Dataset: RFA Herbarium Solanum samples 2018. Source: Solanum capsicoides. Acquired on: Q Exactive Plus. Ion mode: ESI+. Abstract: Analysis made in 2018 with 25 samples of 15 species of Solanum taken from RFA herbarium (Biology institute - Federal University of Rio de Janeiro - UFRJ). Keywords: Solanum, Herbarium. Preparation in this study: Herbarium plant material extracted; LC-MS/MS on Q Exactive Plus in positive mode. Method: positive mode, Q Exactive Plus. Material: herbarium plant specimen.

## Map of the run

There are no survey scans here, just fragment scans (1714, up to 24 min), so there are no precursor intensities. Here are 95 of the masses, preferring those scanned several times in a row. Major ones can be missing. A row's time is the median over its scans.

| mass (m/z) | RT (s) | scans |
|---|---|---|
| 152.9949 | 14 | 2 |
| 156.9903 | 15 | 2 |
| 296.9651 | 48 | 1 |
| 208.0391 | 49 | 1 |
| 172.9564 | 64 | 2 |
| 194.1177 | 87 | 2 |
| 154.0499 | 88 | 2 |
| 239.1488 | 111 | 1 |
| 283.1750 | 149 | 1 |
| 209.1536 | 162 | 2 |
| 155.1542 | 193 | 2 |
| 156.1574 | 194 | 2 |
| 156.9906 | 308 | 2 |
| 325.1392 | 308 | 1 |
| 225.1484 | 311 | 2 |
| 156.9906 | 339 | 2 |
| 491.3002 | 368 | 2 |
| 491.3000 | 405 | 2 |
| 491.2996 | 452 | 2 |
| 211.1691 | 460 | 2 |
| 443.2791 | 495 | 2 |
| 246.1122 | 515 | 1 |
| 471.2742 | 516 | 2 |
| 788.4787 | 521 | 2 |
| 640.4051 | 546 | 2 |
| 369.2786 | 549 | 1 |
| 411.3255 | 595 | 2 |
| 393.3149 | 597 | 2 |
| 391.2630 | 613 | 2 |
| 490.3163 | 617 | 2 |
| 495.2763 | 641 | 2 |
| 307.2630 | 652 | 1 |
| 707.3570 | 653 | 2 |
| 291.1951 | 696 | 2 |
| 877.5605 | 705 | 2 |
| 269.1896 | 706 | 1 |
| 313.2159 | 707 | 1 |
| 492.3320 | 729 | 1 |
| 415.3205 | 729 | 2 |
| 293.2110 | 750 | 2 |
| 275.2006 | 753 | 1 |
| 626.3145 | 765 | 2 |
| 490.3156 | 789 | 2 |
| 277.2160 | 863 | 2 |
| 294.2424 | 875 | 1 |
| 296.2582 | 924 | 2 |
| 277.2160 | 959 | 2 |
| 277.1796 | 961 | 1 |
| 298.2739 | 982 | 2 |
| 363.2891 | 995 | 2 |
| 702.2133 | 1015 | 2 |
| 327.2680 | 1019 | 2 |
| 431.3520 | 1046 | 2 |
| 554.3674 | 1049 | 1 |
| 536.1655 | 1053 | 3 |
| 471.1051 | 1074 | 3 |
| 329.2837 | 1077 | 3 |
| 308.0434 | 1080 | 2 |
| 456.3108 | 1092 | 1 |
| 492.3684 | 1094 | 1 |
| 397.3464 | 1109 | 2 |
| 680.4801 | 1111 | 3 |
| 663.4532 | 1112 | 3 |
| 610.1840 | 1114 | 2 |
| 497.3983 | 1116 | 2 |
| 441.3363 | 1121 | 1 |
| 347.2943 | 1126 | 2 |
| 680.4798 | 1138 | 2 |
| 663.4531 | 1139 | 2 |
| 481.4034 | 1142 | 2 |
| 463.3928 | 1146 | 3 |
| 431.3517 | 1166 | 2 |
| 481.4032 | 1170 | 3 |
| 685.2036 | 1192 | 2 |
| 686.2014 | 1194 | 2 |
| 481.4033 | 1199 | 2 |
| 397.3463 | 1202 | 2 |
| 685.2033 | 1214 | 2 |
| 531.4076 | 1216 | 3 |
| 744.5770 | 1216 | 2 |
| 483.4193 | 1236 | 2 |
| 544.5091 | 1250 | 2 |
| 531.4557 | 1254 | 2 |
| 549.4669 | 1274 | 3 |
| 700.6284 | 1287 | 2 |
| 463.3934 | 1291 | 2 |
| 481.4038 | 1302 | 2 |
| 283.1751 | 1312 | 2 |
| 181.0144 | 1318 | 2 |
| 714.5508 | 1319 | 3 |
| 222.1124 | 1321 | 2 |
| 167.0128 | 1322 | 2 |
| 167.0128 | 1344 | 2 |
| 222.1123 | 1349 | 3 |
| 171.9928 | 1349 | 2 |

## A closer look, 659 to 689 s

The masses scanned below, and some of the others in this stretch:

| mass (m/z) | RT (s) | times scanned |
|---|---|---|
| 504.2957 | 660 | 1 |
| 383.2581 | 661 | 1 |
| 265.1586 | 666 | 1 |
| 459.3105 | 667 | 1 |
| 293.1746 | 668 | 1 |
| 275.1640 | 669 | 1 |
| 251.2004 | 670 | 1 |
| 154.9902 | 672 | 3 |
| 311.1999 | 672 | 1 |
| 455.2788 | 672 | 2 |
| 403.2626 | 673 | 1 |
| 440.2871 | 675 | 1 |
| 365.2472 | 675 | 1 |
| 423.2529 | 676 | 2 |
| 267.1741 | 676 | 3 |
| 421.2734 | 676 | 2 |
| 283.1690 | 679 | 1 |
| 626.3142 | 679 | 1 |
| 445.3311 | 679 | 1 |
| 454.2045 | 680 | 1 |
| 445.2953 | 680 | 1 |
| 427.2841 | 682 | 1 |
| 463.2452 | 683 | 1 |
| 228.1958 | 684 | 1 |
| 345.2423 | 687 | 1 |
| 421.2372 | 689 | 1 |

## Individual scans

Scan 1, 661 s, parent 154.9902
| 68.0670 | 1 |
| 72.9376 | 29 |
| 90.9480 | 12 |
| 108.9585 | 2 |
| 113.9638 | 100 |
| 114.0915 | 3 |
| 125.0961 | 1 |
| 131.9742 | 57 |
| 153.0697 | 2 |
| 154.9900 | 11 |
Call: Reads as inorganic or metal-containing ion. (p = 0.80)

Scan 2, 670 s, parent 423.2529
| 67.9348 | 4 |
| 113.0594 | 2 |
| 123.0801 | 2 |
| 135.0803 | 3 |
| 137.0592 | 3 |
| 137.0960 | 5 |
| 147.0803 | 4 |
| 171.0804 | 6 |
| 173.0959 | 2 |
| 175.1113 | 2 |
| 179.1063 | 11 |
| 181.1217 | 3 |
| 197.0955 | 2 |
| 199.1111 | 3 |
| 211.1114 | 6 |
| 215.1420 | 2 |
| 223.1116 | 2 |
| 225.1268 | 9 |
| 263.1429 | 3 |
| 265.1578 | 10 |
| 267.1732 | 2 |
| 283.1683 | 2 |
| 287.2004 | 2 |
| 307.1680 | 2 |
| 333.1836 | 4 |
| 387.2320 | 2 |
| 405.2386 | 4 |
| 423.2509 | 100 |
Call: Tentative composition C27H35O4+. (p = 0.89).
Annotated peaks:
  423.2509: C27H35O4+ (precursor)
  387.2320: C27H31O2+ loss of 2 H2O
  287.2004: C19H27O2+
  283.1683: C19H23O2+
  265.1578: C19H21O+
  263.1429: C19H19O+
  225.1268: C16H17O+
  223.1116: C16H15O+
  211.1114: C15H15O+
  199.1111: C14H15O+
  197.0955: C14H13O+
  181.1217: C11H17O2+
  179.1063: C11H15O2+
  175.1113: C12H15O+
  173.0959: C12H13O+
  171.0804: C12H11O+
  147.0803: C10H11O+
  137.0960: C9H13O+
  137.0592: C8H9O2+
  135.0803: C9H11O+
  123.0801: C8H11O+
  113.0594: C6H9O2+

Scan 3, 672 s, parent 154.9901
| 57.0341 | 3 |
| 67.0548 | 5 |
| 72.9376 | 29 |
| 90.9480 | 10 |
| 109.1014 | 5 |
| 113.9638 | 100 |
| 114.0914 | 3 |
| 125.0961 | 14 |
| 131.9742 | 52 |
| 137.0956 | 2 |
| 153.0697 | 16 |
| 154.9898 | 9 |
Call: Reads as inorganic or metal-containing ion. (p = 0.80)

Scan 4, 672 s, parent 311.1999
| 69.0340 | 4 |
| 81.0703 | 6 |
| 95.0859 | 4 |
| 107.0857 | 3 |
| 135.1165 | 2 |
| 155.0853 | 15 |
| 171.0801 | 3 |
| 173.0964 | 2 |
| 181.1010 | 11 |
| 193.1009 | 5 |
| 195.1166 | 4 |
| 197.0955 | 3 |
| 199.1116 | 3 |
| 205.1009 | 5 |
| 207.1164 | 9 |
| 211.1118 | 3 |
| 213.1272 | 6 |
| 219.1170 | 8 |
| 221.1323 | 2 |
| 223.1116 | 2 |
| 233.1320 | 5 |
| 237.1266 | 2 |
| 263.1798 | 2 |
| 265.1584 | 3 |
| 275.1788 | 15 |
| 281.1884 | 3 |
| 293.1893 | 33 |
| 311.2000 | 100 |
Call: Composition C21H27O2+; not identified further. (p = 0.99).
Annotated peaks:
  311.2000: C21H27O2+ (precursor)
  293.1893: C21H25O+ loss of H2O
  275.1788: C21H23+ loss of 2 H2O
  265.1584: C19H21O+ loss of C2H6O
  263.1798: C20H23+ loss of CH4O2
  237.1266: C17H17O+ loss of C4H10O
  233.1320: C18H17+
  223.1116: C16H15O+ loss of C5H12O
  221.1323: C17H17+ loss of C4H10O2
  213.1272: C15H17O+ loss of C6H10O
  211.1118: C15H15O+
  207.1164: C16H15+
  199.1116: C14H15O+
  197.0955: C14H13O+
  195.1166: C15H15+
  193.1009: C15H13+
  181.1010: C14H13+
  173.0964: C12H13O+
  171.0801: C12H11O+
  155.0853: C12H11+
  135.1165: C10H15+
  107.0857: C8H11+
  95.0859: C7H11+
  81.0703: C6H9+
  69.0340: C4H5O+

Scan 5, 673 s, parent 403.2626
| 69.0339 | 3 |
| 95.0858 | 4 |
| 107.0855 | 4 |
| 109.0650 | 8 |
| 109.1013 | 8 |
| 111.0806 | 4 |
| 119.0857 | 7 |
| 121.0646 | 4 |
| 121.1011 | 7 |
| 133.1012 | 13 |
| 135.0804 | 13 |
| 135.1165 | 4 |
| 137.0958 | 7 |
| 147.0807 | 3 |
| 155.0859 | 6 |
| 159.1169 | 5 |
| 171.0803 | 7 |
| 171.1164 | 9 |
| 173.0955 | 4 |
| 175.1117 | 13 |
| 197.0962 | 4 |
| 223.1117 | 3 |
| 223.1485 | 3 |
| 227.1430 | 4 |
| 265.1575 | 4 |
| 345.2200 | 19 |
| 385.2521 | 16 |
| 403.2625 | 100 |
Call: Tentative composition C28H35O2+. (p = 0.78).
Annotated peaks:
  403.2625: C28H35O2+ (precursor)
  385.2521: C28H33O+ loss of H2O
  227.1430: C16H19O+
  223.1485: C17H19+
  223.1117: C16H15O+
  197.0962: C14H13O+
  175.1117: C12H15O+
  173.0955: C12H13O+
  171.1164: C13H15+
  171.0803: C12H11O+
  159.1169: C12H15+
  155.0859: C12H11+
  147.0807: C10H11O+
  137.0958: C9H13O+
  135.1165: C10H15+
  135.0804: C9H11O+
  133.1012: C10H13+
  121.0646: C8H9O+
  119.0857: C9H11+
  111.0806: C7H11O+
  109.1013: C8H13+
  109.0650: C7H9O+
  107.0855: C8H11+
  95.0858: C7H11+
  69.0339: C4H5O+

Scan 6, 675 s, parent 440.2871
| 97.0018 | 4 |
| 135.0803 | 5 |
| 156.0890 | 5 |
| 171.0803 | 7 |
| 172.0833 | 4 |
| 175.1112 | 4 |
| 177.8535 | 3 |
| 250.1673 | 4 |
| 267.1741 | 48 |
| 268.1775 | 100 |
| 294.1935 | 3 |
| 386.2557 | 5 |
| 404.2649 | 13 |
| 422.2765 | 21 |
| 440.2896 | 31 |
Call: Neutral losses: H2O to 422.2765. No confident formula. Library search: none.

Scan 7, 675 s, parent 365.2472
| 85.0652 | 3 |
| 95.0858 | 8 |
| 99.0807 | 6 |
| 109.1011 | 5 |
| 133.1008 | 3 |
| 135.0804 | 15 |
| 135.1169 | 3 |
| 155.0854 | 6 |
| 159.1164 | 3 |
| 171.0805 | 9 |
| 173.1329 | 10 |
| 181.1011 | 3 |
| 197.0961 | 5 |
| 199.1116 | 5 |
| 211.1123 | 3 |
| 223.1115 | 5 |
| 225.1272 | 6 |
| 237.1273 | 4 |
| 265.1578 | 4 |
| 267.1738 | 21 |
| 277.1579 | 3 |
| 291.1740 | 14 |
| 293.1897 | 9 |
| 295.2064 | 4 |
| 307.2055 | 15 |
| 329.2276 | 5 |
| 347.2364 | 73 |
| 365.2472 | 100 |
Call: Composition C25H33O2+; not identified further. (p = 1.00).
Annotated peaks:
  365.2472: C25H33O2+ (precursor)
  347.2364: C25H31O+ loss of H2O
  307.2055: C22H27O+ loss of C3H6O
  295.2064: C21H27O+ loss of C4H6O
  293.1897: C21H25O+ loss of C4H8O
  291.1740: C21H23O+ loss of C4H10O
  277.1579: C20H21O+ loss of C5H12O
  267.1738: C19H23O+ loss of C6H10O
  265.1578: C19H21O+
  237.1273: C17H17O+
  225.1272: C16H17O+
  223.1115: C16H15O+
  211.1123: C15H15O+
  199.1116: C14H15O+
  197.0961: C14H13O+
  181.1011: C14H13+
  173.1329: C13H17+
  171.0805: C12H11O+
  159.1164: C12H15+
  155.0854: C12H11+
  135.1169: C10H15+
  135.0804: C9H11O+
  109.1011: C8H13+
  99.0807: C6H11O+
  95.0858: C7H11+

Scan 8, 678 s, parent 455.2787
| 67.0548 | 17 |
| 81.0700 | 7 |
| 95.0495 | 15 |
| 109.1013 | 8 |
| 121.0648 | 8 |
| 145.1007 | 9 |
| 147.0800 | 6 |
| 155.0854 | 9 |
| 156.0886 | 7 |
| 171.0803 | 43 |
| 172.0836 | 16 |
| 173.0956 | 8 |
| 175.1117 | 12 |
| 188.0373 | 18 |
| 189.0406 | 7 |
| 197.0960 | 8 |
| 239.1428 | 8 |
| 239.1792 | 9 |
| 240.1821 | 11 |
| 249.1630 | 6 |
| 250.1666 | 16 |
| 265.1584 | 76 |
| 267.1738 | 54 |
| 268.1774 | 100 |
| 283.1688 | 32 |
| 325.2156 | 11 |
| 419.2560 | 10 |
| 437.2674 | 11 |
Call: C28H39O5+; most likely C28H38O5 as [M+H]+. No structure assigned. (p = 0.84). Likely class: Steroids and steroid derivatives.
Annotated peaks:
  437.2674: C28H37O4+ loss of H2O
  325.2156: C22H29O2+
  283.1688: C19H23O2+
  267.1738: C19H23O+
  265.1584: C19H21O+
  249.1630: C19H21+
  239.1792: C18H23+
  239.1428: C17H19O+
  197.0960: C14H13O+
  175.1117: C12H15O+
  173.0956: C12H13O+
  171.0803: C12H11O+
  155.0854: C12H11+
  147.0800: C10H11O+
  145.1007: C11H13+
  121.0648: C8H9O+
  109.1013: C8H13+
  95.0495: C6H7O+
  81.0700: C6H9+
  67.0548: C5H7+

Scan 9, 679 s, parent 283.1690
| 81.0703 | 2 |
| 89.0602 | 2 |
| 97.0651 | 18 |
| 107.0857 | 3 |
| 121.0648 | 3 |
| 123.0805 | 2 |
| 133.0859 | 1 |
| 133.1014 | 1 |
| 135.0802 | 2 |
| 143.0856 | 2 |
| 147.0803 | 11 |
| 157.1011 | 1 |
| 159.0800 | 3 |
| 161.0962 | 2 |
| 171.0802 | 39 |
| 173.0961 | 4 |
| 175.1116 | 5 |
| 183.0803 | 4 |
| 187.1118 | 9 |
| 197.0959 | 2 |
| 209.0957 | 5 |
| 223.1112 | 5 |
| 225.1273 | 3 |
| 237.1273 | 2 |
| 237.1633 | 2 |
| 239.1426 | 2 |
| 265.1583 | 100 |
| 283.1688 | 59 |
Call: Formula C19H22O2, ion [M+H]+. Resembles Androsta-1, 4, 6-triene-3, 17-dione (CC12C=CC(=O)C=C1C=CC1C2CCC2(C)C(=O)CCC12) but not peak for peak; possibly an isomer. Belongs to Lipids and lipid-like molecules > Steroids and steroid derivatives.
Annotated peaks:
  283.1688: C19H23O2+ (precursor)
  265.1583: C19H21O+ loss of H2O
  239.1426: C17H19O+ loss of C2H4O
  223.1112: C16H15O+ loss of C3H8O
  209.0957: C15H13O+ loss of C4H10O
  187.1118: C13H15O+ loss of C6H8O
  173.0961: C12H13O+
  171.0802: C12H11O+
  159.0800: C11H11O+
  147.0803: C10H11O+
  123.0805: C8H11O+
  121.0648: C8H9O+
  107.0857: C8H11+
  97.0651: C6H9O+

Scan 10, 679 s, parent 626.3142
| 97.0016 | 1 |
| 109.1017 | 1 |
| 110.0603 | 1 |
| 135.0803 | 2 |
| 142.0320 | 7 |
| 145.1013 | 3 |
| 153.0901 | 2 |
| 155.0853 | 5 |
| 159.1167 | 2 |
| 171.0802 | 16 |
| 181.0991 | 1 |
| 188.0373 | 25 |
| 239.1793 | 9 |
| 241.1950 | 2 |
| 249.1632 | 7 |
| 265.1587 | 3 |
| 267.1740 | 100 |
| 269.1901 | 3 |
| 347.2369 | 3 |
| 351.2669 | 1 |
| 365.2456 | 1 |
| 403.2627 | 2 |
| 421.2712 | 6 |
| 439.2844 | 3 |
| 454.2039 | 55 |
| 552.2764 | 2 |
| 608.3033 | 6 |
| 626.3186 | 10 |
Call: Candidate ion formulas, none certain: C35H48NO7S+, score 0.18. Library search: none.

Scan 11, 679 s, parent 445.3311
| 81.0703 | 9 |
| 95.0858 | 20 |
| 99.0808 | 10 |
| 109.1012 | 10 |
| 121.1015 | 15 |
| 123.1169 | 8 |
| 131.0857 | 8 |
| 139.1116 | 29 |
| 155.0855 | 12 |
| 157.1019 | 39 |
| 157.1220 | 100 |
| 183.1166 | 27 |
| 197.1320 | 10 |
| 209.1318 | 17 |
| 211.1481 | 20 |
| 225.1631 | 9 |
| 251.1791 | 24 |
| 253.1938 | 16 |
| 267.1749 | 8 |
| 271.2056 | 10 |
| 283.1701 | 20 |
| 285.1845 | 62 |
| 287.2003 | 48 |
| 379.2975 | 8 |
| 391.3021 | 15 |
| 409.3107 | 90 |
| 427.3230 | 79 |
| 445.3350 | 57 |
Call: Neutral losses: 2 H2O to 409.3107. Low-mass fragments fit 157.1220 C9H17O2+, 155.0855 C12H11+, 139.1116 C9H15O+, 131.0857 C10H11+, 123.1169 C9H15+, 109.1012 C8H13+, 99.0808 C6H11O+, 95.0858 C7H11+, 81.0703 C6H9+. No confident formula. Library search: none.

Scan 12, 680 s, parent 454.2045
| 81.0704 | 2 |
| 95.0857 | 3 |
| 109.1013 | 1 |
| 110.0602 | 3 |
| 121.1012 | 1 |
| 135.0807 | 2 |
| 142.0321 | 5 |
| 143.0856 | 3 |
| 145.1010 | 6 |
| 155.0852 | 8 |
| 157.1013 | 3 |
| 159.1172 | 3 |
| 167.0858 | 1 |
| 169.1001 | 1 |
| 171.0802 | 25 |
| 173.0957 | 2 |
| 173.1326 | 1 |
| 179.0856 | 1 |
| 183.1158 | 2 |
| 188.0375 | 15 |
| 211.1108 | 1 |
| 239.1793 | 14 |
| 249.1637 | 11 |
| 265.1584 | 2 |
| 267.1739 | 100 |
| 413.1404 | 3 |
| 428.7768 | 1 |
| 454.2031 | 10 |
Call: Candidate ion formulas, none certain: C26H32NO4S+, score 0.81. Top candidate: [M+H]+ of C26H31NO4S. Assuming C26H32NO4S+: fragments: 267.1739 C19H23O+, 249.1637 C19H21+, 239.1793 C18H23+, 188.0375 C7H10NO3S+, 171.0802 C12H11O+, 155.0852 C12H11+, 145.1010 C11H13+, 142.0321 C6H8NOS+. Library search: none.

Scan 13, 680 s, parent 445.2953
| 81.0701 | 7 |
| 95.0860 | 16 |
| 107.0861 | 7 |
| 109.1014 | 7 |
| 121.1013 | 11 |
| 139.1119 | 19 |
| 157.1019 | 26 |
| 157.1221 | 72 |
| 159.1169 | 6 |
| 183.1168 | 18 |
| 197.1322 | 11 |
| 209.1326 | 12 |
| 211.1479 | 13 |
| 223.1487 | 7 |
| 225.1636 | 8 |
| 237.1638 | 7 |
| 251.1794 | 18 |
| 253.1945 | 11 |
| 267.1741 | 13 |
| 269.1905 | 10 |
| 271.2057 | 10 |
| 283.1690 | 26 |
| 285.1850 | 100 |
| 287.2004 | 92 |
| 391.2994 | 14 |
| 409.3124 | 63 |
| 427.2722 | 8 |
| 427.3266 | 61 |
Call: Low-mass fragments fit 159.1169 C12H15+, 157.1221 C9H17O2+, 139.1119 C9H15O+, 109.1014 C8H13+, 95.0860 C7H11+, 81.0701 C6H9+. Candidate ion formulas, none certain: C27H41O5+, score 0.36. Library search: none.

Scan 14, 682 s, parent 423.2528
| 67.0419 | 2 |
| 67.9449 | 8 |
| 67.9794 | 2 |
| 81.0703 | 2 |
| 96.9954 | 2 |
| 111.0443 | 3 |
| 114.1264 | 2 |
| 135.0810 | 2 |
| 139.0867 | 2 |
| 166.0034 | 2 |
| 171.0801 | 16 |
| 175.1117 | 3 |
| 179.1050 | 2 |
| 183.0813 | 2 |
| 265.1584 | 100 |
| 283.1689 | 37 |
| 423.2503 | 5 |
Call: C27H35O4+; most likely C27H34O4 as [M+H]+. No structure assigned. (p = 0.86). Likely class: Steroids and steroid derivatives.
Ranked candidates for C27H38O6 [M+H-2H2O]+:
  prednisolone tebutate, CC(C)(C)CC(=O)OCC(=O)C1(O)CCC2C3CCC4=CC(=O)C=CC4(C)C3C(O)CC21C (0.14)
  not listed (0.86)
Annotated peaks:
  423.2503: C27H35O4+ (precursor)
  283.1689: C19H23O2+
  265.1584: C19H21O+
  171.0801: C12H11O+

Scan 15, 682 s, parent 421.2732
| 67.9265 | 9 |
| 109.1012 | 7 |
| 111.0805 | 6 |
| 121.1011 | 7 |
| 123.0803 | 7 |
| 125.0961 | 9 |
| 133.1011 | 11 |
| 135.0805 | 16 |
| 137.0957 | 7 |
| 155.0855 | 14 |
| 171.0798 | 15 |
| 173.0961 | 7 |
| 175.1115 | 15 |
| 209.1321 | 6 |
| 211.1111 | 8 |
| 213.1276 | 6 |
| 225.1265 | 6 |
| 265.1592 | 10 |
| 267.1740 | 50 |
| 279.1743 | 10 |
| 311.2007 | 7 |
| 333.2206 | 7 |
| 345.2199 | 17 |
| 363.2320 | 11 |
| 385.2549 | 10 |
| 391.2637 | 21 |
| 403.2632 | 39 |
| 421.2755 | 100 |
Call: Composition C28H37O3+; not identified further. (p = 1.00). Likely class: Steroids and steroid derivatives.
Annotated peaks:
  421.2755: C28H37O3+ (precursor)
  403.2632: C28H35O2+ loss of H2O
  391.2637: C27H35O2+ loss of CH2O
  363.2320: C25H31O2+ loss of C3H6O
  333.2206: C24H29O+ loss of C4H8O2
  311.2007: C21H27O2+
  279.1743: C20H23O+
  267.1740: C19H23O+
  265.1592: C19H21O+
  225.1265: C16H17O+
  213.1276: C15H17O+
  211.1111: C15H15O+
  209.1321: C16H17+
  175.1115: C12H15O+
  173.0961: C12H13O+
  171.0798: C12H11O+
  155.0855: C12H11+
  137.0957: C9H13O+
  135.0805: C9H11O+
  133.1011: C10H13+
  125.0961: C8H13O+
  123.0803: C8H11O+
  111.0805: C7H11O+
  109.1012: C8H13+

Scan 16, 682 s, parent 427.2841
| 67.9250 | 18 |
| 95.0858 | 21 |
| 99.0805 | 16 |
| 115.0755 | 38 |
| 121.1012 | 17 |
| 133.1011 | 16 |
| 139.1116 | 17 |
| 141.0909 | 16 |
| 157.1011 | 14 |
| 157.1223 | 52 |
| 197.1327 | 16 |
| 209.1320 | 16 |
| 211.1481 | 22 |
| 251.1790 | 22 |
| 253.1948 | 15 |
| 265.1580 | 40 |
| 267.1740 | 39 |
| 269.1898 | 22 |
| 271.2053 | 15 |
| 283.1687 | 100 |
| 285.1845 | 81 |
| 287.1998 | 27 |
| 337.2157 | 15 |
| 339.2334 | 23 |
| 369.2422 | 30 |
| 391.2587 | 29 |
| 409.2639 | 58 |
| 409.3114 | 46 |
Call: Low-mass fragments fit 157.1223 C9H17O2+, 157.1011 C12H13+, 141.0909 C8H13O2+, 139.1116 C9H15O+, 133.1011 C10H13+, 115.0755 C6H11O2+, 99.0805 C6H11O+, 95.0858 C7H11+. No confident formula. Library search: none.

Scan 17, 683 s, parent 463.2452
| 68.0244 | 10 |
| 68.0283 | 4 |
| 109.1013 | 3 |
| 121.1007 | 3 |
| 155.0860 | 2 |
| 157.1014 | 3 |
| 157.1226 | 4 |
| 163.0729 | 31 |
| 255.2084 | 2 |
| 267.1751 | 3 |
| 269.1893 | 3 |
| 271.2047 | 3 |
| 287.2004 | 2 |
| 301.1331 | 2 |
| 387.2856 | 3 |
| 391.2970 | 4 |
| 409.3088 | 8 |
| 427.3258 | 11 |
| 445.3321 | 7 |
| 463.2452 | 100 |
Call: Low-mass fragments fit 157.1226 C9H17O2+, 157.1014 C12H13+, 155.0860 C12H11+, 109.1013 C8H13+, 68.0244 C2H2N3+. No confident formula. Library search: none.

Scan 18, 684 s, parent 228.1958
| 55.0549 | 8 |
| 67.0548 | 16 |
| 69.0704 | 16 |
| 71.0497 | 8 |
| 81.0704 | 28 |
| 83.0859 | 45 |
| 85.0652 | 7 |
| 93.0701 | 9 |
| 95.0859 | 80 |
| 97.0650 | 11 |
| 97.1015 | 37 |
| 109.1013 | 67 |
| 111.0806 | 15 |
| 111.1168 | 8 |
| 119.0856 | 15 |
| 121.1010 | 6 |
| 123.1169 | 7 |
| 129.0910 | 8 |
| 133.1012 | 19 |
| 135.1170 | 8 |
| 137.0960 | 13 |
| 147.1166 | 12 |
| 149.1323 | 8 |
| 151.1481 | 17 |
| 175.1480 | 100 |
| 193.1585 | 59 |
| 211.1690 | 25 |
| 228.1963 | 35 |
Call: Composition C13H26NO2+; not identified further. (p = 1.00). Likely class: Fatty Acyls.
Annotated peaks:
  228.1963: C13H26NO2+ (precursor)
  211.1690: C13H23O2+ loss of NH3
  193.1585: C13H21O+ loss of H2O + NH3
  175.1480: C13H19+ loss of 2 H2O + NH3
  151.1481: C11H19+ loss of C2H7NO2
  149.1323: C11H17+
  147.1166: C11H15+
  135.1170: C10H15+
  133.1012: C10H13+
  129.0910: C7H13O2+ loss of C6H13N
  123.1169: C9H15+
  119.0856: C9H11+
  111.1168: C8H15+
  111.0806: C7H11O+
  109.1013: C8H13+
  97.1015: C7H13+
  97.0650: C6H9O+
  95.0859: C7H11+
  93.0701: C7H9+
  85.0652: C5H9O+
  83.0859: C6H11+
  81.0704: C6H9+
  71.0497: C4H7O+
  69.0704: C5H9+
  67.0548: C5H7+
  55.0549: C4H7+

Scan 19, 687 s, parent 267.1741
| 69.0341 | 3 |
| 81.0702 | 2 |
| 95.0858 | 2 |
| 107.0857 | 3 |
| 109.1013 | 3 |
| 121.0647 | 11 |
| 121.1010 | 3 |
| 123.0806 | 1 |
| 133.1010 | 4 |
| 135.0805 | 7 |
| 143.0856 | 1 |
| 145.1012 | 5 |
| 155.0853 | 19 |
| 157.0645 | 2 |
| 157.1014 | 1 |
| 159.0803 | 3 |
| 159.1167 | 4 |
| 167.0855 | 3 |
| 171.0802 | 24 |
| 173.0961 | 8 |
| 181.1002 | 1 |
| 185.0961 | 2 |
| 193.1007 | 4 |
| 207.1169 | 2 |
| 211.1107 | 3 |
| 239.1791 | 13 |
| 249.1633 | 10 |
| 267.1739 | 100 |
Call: Composition C19H23O+; not identified further. (p = 1.00). Likely class: Steroids and steroid derivatives.
Annotated peaks:
  267.1739: C19H23O+ (precursor)
  249.1633: C19H21+ loss of H2O
  239.1791: C18H23+ loss of CO
  207.1169: C16H15+ loss of C3H8O
  193.1007: C15H13+ loss of C4H10O
  185.0961: C13H13O+ loss of C6H10
  173.0961: C12H13O+ loss of C7H10
  171.0802: C12H11O+ loss of C7H12
  167.0855: C13H11+
  159.1167: C12H15+
  159.0803: C11H11O+
  157.1014: C12H13+
  157.0645: C11H9O+
  155.0853: C12H11+
  145.1012: C11H13+
  143.0856: C11H11+
  135.0805: C9H11O+
  133.1010: C10H13+
  123.0806: C8H11O+
  121.0647: C8H9O+
  109.1013: C8H13+
  107.0857: C8H11+
  95.0858: C7H11+
  81.0702: C6H9+
  69.0341: C4H5O+

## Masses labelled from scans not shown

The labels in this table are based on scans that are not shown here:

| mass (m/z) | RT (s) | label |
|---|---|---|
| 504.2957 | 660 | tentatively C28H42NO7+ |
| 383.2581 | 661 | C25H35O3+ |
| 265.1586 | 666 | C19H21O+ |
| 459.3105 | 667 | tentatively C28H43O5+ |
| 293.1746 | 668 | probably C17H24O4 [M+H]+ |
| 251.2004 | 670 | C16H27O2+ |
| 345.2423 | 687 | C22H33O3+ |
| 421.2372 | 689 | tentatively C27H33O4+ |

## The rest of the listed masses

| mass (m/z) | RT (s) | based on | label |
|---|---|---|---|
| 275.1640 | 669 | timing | probably [M+H-H2O]+ of the molecule that gives 293.1746 (C17H24O4) |
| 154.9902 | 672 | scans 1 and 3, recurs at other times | probably an inorganic or metal-containing ion (perhaps background, or a peak's tail) |
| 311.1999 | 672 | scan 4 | C21H27O2+ |
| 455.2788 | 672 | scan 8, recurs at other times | probably C28H38O5 [M+H]+ (perhaps background, or a peak's tail) |
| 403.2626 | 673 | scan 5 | tentatively C28H35O2+ |
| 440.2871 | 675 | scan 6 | unlabelled |
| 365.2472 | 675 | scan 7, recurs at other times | C25H33O2+ (perhaps background, or a peak's tail) |
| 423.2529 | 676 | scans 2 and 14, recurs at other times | probably C27H34O4 [M+H]+ (perhaps background, or a peak's tail) |
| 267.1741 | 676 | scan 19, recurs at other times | C19H23O+ (perhaps background, or a peak's tail) |
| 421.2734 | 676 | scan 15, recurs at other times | C28H37O3+ (perhaps background, or a peak's tail) |
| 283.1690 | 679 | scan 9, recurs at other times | tentatively Androsta-1, 4, 6-triene-3, 17-dione or an isomer, C19H22O2 [M+H]+ (perhaps background, or a peak's tail) |
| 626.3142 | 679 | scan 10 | unlabelled |
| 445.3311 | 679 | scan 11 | unlabelled |
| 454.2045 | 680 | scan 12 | unlabelled |
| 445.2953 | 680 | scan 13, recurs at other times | unlabelled (perhaps background, or a peak's tail) |
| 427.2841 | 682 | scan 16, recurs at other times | unlabelled (perhaps background, or a peak's tail) |
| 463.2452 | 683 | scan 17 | unlabelled |
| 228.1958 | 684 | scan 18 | C13H26NO2+ |

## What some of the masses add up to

- At 668 s, 2 masses probably come from one molecule, C17H24O4: 293.1746 [M+H]+ and 275.1640 [M+H-H2O]+.